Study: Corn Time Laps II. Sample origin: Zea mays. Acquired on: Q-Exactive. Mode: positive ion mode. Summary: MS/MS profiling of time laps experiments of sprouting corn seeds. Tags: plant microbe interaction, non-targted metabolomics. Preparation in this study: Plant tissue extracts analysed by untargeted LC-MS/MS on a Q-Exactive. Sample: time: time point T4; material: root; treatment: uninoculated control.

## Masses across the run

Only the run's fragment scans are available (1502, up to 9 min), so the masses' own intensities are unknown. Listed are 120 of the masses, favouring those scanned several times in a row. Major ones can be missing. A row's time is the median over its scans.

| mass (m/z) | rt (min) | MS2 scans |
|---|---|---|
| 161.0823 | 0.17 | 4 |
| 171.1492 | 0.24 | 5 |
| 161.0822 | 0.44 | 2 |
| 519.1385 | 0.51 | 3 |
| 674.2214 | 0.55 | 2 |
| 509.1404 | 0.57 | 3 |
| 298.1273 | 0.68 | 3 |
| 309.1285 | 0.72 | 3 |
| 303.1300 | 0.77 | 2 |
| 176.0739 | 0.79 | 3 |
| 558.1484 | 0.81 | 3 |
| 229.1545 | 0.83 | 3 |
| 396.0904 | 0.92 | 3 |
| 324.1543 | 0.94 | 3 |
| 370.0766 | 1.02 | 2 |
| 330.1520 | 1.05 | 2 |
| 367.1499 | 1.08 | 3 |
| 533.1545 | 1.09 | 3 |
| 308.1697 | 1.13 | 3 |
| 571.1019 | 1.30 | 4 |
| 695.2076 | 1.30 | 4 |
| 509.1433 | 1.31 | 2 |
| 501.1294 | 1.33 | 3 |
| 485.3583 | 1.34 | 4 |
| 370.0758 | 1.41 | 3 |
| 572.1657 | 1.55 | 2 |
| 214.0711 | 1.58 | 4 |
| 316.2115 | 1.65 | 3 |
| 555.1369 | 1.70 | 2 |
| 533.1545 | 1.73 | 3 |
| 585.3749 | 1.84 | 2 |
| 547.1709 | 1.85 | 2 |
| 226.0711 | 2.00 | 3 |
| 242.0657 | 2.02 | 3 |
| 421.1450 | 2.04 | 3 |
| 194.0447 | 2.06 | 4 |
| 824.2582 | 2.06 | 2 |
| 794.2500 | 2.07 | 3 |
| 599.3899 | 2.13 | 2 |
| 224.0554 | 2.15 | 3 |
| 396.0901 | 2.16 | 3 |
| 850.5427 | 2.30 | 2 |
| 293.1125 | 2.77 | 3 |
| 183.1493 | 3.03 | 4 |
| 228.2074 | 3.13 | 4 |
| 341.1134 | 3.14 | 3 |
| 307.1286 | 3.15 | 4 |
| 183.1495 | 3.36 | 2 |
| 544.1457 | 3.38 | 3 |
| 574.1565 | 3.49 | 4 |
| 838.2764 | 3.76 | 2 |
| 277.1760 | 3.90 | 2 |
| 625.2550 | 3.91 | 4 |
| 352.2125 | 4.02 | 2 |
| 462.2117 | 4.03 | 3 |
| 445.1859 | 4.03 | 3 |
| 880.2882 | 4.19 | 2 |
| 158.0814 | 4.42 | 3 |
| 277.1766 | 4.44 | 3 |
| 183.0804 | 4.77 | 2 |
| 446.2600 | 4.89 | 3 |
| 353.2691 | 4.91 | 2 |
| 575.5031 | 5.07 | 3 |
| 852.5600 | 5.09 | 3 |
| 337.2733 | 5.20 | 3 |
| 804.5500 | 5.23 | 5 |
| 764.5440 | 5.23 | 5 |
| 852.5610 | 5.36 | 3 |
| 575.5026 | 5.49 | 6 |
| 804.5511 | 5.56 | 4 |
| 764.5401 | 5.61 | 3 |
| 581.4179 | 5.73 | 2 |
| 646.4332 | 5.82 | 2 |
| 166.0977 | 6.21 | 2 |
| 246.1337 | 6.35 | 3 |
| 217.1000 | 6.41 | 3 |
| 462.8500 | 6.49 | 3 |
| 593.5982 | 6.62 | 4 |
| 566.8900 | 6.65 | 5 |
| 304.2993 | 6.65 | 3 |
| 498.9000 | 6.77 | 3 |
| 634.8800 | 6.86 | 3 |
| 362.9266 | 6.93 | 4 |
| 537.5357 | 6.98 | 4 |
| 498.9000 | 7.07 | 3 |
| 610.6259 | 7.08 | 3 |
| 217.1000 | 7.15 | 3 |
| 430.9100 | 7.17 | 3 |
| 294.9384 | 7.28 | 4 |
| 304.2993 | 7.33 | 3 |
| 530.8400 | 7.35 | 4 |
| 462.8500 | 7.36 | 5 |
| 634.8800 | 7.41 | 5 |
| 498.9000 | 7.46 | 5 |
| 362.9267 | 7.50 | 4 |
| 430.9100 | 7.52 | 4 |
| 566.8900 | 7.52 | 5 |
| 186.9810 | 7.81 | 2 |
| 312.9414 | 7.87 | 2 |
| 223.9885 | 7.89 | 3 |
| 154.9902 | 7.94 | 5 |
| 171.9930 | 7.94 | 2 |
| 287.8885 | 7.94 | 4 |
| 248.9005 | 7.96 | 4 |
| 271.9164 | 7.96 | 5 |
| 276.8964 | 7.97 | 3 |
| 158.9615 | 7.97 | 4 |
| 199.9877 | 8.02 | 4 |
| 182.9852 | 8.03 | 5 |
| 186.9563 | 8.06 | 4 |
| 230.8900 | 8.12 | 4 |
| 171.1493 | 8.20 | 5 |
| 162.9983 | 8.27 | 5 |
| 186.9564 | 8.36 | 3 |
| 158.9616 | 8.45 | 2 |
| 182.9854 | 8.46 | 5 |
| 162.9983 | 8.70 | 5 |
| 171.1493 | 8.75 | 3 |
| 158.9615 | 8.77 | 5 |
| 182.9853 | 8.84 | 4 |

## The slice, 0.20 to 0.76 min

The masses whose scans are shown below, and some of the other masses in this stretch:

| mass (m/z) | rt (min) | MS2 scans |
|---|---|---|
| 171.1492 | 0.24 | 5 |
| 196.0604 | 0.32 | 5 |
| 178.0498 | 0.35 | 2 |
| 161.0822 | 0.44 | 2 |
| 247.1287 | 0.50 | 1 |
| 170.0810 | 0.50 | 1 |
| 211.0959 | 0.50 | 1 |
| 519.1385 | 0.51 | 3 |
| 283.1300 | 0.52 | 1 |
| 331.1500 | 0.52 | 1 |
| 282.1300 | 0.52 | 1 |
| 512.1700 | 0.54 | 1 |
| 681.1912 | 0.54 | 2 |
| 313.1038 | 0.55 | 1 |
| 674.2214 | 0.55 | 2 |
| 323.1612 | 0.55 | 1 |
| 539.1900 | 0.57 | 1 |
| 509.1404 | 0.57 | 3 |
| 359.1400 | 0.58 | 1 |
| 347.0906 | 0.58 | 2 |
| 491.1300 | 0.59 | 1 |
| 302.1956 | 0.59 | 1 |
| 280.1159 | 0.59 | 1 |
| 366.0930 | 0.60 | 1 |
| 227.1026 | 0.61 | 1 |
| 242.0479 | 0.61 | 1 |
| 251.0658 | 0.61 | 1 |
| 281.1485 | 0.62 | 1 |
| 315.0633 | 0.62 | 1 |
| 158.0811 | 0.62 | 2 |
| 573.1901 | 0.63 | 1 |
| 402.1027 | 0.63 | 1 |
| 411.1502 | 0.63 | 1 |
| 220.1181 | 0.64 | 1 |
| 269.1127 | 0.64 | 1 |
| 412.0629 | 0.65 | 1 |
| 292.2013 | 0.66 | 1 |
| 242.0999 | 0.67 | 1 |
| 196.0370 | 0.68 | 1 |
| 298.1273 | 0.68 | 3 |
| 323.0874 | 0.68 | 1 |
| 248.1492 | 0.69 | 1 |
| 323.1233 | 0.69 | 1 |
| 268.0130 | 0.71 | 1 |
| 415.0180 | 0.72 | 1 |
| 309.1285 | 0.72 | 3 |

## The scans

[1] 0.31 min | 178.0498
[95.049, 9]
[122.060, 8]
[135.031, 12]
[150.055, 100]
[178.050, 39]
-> The ion is C9H8NO3+.
Peak assignments:
95.049 C6H7O+
122.060 C7H8NO+
135.031 C7H5NO2+•
150.055 C8H8NO2+
178.050 C9H8NO3+ precursor

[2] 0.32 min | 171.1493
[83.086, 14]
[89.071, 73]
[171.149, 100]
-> C9H19N2O+; most likely C9H18N2O as [M+H]+. No structure assigned.
Ranked candidates for C9H18N2O [M+H]+:
30% 1-Cyclohexyl-3-ethylurea, CCNC(=O)NC1CCCCC1
5% 3-Cyclohexyl-1,1-dimethylurea, CN(C)C(=O)NC1CCCCC1
65% none of these
Peak assignments:
83.086 C6H11+
89.071 C3H9N2O+
171.149 C9H19N2O+ precursor

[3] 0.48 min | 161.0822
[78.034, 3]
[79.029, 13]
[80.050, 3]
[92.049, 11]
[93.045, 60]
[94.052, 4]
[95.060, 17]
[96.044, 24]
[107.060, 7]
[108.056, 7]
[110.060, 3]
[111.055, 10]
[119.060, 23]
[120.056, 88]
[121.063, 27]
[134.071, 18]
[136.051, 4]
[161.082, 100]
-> The ion is C8H9N4+.
Peak assignments:
79.029 C4H3N2+
92.049 C6H6N+
93.045 C5H5N2+
95.060 C5H7N2+
107.060 C6H7N2+
108.056 C5H6N3+
119.060 C7H7N2+
120.056 C6H6N3+
121.063 C6H7N3+•
134.071 C7H8N3+
161.082 C8H9N4+ precursor

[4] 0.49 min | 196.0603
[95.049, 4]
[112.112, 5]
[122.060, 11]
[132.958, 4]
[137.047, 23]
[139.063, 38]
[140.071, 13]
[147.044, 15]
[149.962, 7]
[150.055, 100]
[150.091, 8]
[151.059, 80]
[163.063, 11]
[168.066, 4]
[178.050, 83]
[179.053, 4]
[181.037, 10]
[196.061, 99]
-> C9H10NO4+; most likely C9H9NO4 as [M+H]+. No structure assigned.
Ranked candidates for C9H9NO4 [M+H]+:
52% 2-Hydroxy-7-methoxy-2H-1,4-benzoxazin-3(4H)-one, COc1ccc2c(c1)OC(O)C(=O)N2
48% none of these
Peak assignments:
122.060 C7H8NO+
137.047 C7H7NO2+•
139.063 C7H9NO2+•
140.071 C7H10NO2+
150.055 C8H8NO2+
168.066 C8H10NO3+
178.050 C9H8NO3+
196.061 C9H10NO4+ precursor

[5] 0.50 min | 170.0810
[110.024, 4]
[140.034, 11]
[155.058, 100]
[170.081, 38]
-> C8H12NO3+; most likely C8H11NO3 as [M+H]+. No structure assigned.
Peak assignments:
110.024 C5H4NO2+
140.034 C6H6NO3+
155.058 C7H9NO3+•
170.081 C8H12NO3+ precursor

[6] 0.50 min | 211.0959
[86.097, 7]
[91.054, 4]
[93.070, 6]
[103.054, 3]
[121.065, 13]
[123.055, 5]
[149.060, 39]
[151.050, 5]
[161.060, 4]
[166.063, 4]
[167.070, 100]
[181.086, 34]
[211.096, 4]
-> The ion is C11H15O4+.
Peak assignments:
93.070 C7H9+
121.065 C8H9O+
149.060 C9H9O2+
167.070 C9H11O3+
181.086 C10H13O3+
211.096 C11H15O4+ precursor

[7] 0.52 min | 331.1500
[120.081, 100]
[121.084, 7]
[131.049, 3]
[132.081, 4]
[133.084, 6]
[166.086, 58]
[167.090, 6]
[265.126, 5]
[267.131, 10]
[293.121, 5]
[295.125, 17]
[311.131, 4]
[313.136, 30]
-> The ion is C14H23N2O7+. Likely class: Carboxylic acids and derivatives.
Peak assignments:
120.081 C8H10N+
166.086 C9H12NO2+

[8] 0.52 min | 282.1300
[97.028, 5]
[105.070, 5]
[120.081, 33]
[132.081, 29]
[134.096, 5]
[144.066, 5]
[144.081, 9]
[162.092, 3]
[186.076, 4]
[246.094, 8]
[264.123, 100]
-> Small ions: 144.081 C10H10N+, 132.081 C9H10N+, 120.081 C8H10N+, 105.070 C8H9+. Often a marker: 120.081 (phenylalanine immonium); isomers are possible. No confident formula. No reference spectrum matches.

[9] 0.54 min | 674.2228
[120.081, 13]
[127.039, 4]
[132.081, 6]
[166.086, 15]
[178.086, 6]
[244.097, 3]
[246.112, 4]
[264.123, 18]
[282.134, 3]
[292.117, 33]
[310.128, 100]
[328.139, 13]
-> C27H41NNaO17+; most likely C27H41NO17 as [M+Na]+. No structure assigned. Another ion of the same compound would help confirm this.
Peak assignments:
120.081 C8H10N+
132.081 C9H10N+
166.086 C9H12NO2+
178.086 C10H12NO2+
246.112 C14H16NO3+
264.123 C14H18NO4+
292.117 C15H18NO5+
328.139 C15H22NO7+

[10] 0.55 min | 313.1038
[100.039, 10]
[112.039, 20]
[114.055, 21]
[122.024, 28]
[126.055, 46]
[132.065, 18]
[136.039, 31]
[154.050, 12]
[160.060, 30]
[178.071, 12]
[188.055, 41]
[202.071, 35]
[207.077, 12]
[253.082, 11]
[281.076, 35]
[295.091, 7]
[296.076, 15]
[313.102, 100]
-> Losses from the precursor: C2H4O2 to 253.082. Tentative formulas, best first: C13H17N2O7+ 0.84. Top candidate: [M+H]+ of C13H16N2O7. If C13H17N2O7+: peaks explained: 296.076 C13H14NO7+, 295.091 C13H15N2O6+, 281.076 C12H13N2O6+, 253.082 C11H13N2O5+, 207.077 C10H11N2O3+, 202.071 C8H12NO5+, 188.055 C7H10NO5+, 178.071 C6H12NO5+, 160.060 C6H10NO4+, 154.050 C7H8NO3+, 136.039 C7H6NO2+, 132.065 C5H10NO3+, 126.055 C6H8NO2+, 122.024 C6H4NO2+, 114.055 C5H8NO2+, 112.039 C5H6NO2+, 100.039 C4H6NO2+. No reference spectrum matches.

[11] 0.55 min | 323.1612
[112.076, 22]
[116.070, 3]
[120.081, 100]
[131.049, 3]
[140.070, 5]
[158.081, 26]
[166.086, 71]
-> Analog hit: Glutamylphenylalanine | NC(CCC(=O)NC(Cc1ccccc1)C(=O)O)C(=O)O | [M+H]+ | delta +28.0313 | +C2H4. Formula C16H22N2O5, [M+H]+. The formula is firmer than the structure.
Peak assignments:
112.076 C6H10NO+
120.081 C8H10N+
131.049 C9H7O+
158.081 C7H12NO3+
166.086 C9H12NO2+

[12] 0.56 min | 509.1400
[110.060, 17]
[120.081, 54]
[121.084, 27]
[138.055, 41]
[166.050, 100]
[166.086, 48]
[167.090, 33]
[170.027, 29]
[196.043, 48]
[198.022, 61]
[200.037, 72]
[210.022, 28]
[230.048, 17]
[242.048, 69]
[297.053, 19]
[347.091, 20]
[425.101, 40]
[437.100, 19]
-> Small ions: 120.081 C8H10N+. Often a marker: 120.081 (phenylalanine immonium); isomers are possible. Tentative formulas, best first: C17H30N2NaO12S+ 0.08. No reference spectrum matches.

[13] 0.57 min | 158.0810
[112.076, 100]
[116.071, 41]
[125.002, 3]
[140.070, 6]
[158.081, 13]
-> The ion is C7H12NO3+. Likely class: Carboxylic acids and derivatives.
Peak assignments:
112.076 C6H10NO+
116.071 C5H10NO2+
140.070 C7H10NO2+
158.081 C7H12NO3+ precursor

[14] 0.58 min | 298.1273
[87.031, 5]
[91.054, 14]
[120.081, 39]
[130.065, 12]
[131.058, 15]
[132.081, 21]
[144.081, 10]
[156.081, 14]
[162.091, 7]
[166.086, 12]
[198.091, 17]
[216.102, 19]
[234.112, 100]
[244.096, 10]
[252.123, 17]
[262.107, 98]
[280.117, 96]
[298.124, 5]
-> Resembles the [M+H]+ spectrum of a known compound (O=CC(NC(Cc1ccccc1)C(=O)O)C(O)C(O)C(O)CO, m/z 328.1391); the precursor differs by -CH2O. Likely C14H19NO6, observed as [M+H]+. The scaffold is a hypothesis.
Peak assignments:
91.054 C7H7+
120.081 C8H10N+
130.065 C9H8N+
132.081 C9H10N+
144.081 C10H10N+
156.081 C11H10N+
162.091 C10H12NO+
166.086 C9H12NO2+
198.091 C13H12NO+
216.102 C13H14NO2+
234.112 C13H16NO3+
244.096 C14H14NO3+
252.123 C13H18NO4+
262.107 C14H16NO4+
280.117 C14H18NO5+

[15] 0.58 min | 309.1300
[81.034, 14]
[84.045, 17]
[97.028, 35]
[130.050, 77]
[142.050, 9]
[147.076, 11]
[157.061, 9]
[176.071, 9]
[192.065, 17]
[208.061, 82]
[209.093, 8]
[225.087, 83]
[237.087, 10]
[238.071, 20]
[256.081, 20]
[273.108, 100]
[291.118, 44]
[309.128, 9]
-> The ion is C11H21N2O8+.
Peak assignments:
81.034 C5H5O+
84.045 C4H6NO+
97.028 C5H5O2+
130.050 C5H8NO3+
142.050 C6H8NO3+
147.076 C5H11N2O3+
157.061 C6H9N2O3+
176.071 C10H10NO2+
192.065 C10H10NO3+
208.061 C10H10NO4+
209.093 C10H13N2O3+
225.087 C10H13N2O4+
237.087 C11H13N2O4+
238.071 C11H12NO5+
256.081 C11H14NO6+
273.108 C11H17N2O6+
291.118 C11H19N2O7+
309.128 C11H21N2O8+ precursor

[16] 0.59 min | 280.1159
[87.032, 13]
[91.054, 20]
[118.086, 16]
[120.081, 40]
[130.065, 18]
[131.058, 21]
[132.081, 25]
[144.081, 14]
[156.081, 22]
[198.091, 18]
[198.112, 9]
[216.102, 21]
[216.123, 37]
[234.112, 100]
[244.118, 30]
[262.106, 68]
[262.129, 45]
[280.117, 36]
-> The ion is C14H18NO5+. Likely class: Carboxylic acids and derivatives.
Ranked candidates for C14H19NO6 [M+H-H2O]+:
27% O=C(O)C(Cc1ccccc1)NCC(=O)C(O)C(O)CO
11% O=C(O)C(Cc1ccccc1)NCC1(O)OCC(O)C1O
62% none of these
Peak assignments:
91.054 C7H7+
118.086 C5H12NO2+
120.081 C8H10N+
130.065 C9H8N+
132.081 C9H10N+
144.081 C10H10N+
156.081 C11H10N+
198.091 C13H12NO+
198.112 C10H16NO3+
216.102 C13H14NO2+
234.112 C13H16NO3+
262.106 C14H16NO4+
280.117 C14H18NO5+ precursor

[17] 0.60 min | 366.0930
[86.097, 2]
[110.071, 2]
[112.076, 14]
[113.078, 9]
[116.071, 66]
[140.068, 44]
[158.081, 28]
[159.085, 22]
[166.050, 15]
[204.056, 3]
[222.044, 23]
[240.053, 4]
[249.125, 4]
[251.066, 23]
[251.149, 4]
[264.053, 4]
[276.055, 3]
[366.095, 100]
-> Small ions: 158.081 C7H12NO3+, 116.071 C5H10NO2+. No confident formula. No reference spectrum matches.

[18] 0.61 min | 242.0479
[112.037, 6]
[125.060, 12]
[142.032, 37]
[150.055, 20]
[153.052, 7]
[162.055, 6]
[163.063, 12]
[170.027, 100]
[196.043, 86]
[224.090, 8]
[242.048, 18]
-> Tentative composition C10H12NO4S+.
Peak assignments:
125.060 C7H9O2+
142.032 C6H8NOS+
150.055 C8H8NO2+
162.055 C9H8NO2+
163.063 C9H9NO2+•
170.027 C7H8NO2S+
196.043 C9H10NO2S+
242.048 C10H12NO4S+ precursor

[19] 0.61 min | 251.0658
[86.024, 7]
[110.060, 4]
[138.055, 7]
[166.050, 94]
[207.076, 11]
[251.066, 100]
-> Precursor ion composition C11H11N2O5+; no structure assigned.
Peak assignments:
86.024 C3H4NO2+
110.060 C6H8NO+
138.055 C7H8NO2+
166.050 C8H8NO3+
207.076 C10H11N2O3+
251.066 C11H11N2O5+ precursor

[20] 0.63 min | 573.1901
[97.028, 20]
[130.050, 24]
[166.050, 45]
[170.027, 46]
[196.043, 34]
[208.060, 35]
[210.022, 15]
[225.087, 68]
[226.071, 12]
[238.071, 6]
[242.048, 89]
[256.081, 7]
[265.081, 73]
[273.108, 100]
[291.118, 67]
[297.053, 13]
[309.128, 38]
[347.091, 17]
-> Small ions: 130.050 C5H8NO3+. Tentative formulas, best first: C28H33N2O9S+ 0.09. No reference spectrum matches.

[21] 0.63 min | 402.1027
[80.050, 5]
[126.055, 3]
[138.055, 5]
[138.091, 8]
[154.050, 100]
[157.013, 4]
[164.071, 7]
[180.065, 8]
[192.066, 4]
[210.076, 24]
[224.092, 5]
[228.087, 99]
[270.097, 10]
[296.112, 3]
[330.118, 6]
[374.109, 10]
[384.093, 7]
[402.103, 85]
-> Level 4: C16H20NO11+.
Peak assignments:
80.050 C5H6N+
138.055 C7H8NO2+
138.091 C8H12NO+
154.050 C7H8NO3+
157.013 C6H5O5+
164.071 C9H10NO2+
180.065 C9H10NO3+
192.066 C10H10NO3+
210.076 C10H12NO4+
224.092 C11H14NO4+
228.087 C10H14NO5+
270.097 C12H16NO6+
330.118 C14H20NO8+
374.109 C15H20NO10+
384.093 C16H18NO10+
402.103 C16H20NO11+ precursor

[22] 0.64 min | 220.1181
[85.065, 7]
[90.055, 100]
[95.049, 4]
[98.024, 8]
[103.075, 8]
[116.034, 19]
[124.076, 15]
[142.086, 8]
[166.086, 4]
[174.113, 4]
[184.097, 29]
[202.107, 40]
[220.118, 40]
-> Putatively pantothenic acid (C9H17NO5, [M+H]+): CC(C)(CO)C(O)C(=O)NCCC(=O)O. Class: Organic oxygen compounds / Organooxygen compounds.
Peak assignments:
85.065 C5H9O+
90.055 C3H8NO2+
95.049 C6H7O+
98.024 C4H4NO2+
103.075 C5H11O2+ from *C(O)C(C)(C)CO
116.034 C4H6NO3+ from *C(=O)NCCC(=O)O
124.076 C7H10NO+
142.086 C7H12NO2+
166.086 C9H12NO2+
174.113 C8H16NO3+
184.097 C9H14NO3+
202.107 C9H16NO4+
220.118 C9H18NO5+ precursor

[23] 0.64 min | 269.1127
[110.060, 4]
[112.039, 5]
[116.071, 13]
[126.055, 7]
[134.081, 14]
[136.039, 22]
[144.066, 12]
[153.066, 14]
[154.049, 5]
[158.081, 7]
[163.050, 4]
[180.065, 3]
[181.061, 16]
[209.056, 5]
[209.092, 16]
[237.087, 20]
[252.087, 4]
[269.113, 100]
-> C12H17N2O5+; most likely C12H16N2O5 as [M+H]+. No structure assigned.
Peak assignments:
110.060 C6H8NO+
112.039 C5H6NO2+
116.071 C5H10NO2+
126.055 C6H8NO2+
134.081 C5H12NO3+
136.039 C7H6NO2+
144.066 C6H10NO3+
153.066 C7H9N2O2+
158.081 C7H12NO3+
163.050 C8H7N2O2+
180.065 C9H10NO3+
181.061 C8H9N2O3+
209.056 C9H9N2O4+
209.092 C10H13N2O3+
237.087 C11H13N2O4+
252.087 C12H14NO5+
269.113 C12H17N2O5+ precursor

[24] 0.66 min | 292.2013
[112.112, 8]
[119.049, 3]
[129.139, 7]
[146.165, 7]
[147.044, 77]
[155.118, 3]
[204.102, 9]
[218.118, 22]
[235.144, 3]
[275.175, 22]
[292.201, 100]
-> The ion is C16H26N3O2+. Likely class: Benzene and substituted derivatives.
Peak assignments:
112.112 C7H14N+
129.139 C7H17N2+
146.165 C7H20N3+
147.044 C9H7O2+
204.102 C12H14NO2+
218.118 C13H16NO2+
235.144 C13H19N2O2+
275.175 C16H23N2O2+
292.201 C16H26N3O2+ precursor

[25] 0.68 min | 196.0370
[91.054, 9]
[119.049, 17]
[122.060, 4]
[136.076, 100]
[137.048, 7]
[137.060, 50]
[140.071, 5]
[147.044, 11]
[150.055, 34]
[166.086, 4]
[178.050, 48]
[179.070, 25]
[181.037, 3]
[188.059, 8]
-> The ion is C7H11KNO3+. Another ion of the same compound would help confirm this. Some main peaks are unassigned, so the spectrum may be mixed.

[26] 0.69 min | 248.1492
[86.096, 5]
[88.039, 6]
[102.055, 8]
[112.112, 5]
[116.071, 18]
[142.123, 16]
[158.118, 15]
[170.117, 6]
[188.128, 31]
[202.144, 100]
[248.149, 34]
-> C11H22NO5+; most likely C11H21NO5 as [M+H]+. No structure assigned.
Peak assignments:
86.096 C5H12N+
88.039 C3H6NO2+
102.055 C4H8NO2+
112.112 C7H14N+
116.071 C5H10NO2+
142.123 C8H16NO+
158.118 C8H16NO2+
170.117 C9H16NO2+
188.128 C9H18NO3+
202.144 C10H20NO3+
248.149 C11H22NO5+ precursor

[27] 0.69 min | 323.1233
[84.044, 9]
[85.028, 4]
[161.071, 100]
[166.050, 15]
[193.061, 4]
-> Tentative composition C15H19N2O6+.
Peak assignments:
84.044 C4H6NO+
161.071 C9H9N2O+
166.050 C8H8NO3+

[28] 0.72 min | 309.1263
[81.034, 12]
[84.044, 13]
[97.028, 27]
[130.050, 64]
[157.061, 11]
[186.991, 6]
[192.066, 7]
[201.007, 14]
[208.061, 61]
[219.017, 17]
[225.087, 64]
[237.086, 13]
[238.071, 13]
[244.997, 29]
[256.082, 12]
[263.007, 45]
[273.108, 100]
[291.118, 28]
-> Tentative composition C11H21N2O8+.
Peak assignments:
81.034 C5H5O+
84.044 C4H6NO+
97.028 C5H5O2+
130.050 C5H8NO3+
157.061 C6H9N2O3+
192.066 C10H10NO3+
208.061 C10H10NO4+
225.087 C10H13N2O4+
237.086 C11H13N2O4+
238.071 C11H12NO5+
256.082 C11H14NO6+
273.108 C11H17N2O6+
291.118 C11H19N2O7+

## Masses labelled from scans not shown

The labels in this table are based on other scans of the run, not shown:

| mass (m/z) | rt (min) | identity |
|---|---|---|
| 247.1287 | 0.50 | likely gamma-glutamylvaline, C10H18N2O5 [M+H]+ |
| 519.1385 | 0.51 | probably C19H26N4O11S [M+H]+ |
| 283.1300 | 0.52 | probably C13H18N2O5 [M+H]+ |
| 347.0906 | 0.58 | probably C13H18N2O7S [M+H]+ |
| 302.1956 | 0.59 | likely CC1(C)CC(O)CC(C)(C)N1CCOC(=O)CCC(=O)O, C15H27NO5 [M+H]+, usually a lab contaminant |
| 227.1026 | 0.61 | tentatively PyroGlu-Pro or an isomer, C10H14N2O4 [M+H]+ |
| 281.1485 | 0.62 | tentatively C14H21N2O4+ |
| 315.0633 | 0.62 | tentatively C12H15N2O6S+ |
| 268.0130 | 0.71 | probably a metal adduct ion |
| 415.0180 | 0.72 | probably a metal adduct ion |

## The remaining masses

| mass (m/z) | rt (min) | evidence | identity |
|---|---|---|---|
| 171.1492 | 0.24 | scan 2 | probably C9H18N2O [M+H]+ |
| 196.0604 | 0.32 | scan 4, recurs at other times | probably C9H9NO4 [M+H]+ (perhaps background, or a peak's tail) |
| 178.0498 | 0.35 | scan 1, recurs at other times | C9H8NO3+ (perhaps background, or a peak's tail) |
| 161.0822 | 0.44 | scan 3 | C8H9N4+ |
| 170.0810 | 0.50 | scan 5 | probably C8H11NO3 [M+H]+ |
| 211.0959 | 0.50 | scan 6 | C11H15O4+ |
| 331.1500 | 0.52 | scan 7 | C14H23N2O7+ |
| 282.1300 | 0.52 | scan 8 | unknown |
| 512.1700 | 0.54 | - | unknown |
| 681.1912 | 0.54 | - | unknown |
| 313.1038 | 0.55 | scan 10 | unknown |
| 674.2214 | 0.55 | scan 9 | probably C27H41NO17 [M+Na]+ |
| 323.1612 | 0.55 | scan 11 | probably C16H22N2O5 [M+H]+ |
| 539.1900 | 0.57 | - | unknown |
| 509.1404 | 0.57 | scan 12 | unknown |
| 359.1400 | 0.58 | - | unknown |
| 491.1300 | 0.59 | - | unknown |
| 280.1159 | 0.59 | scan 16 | C14H18NO5+ |
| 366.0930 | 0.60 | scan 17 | unknown |
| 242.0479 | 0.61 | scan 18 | tentatively C10H12NO4S+ |
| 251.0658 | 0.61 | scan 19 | C11H11N2O5+ |
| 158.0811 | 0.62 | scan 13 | C7H12NO3+ |
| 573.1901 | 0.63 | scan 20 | unknown |
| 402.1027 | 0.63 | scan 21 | C16H20NO11+ |
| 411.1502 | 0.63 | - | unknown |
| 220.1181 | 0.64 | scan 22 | putatively pantothenic acid, C9H17NO5 [M+H]+ |
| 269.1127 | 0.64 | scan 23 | probably C12H16N2O5 [M+H]+ |
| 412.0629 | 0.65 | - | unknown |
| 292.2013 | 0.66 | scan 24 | C16H26N3O2+ |
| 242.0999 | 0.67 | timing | probably [M+Na]+ of the molecule that gives 220.1181 (putatively pantothenic acid) |
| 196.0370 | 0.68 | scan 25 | probably C7H11KNO3+ (the spectrum may be mixed) |
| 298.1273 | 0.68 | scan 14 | probably C14H19NO6 [M+H]+ |
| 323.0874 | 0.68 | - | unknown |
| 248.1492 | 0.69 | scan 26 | probably C11H21NO5 [M+H]+ |
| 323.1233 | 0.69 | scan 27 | tentatively C15H19N2O6+ |
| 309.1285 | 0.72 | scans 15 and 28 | C11H21N2O8+ |

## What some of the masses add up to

- At 0.64 min, 2 masses probably come from one molecule, putatively pantothenic acid (C9H17NO5): 220.1181 [M+H]+ and 242.0999 [M+Na]+.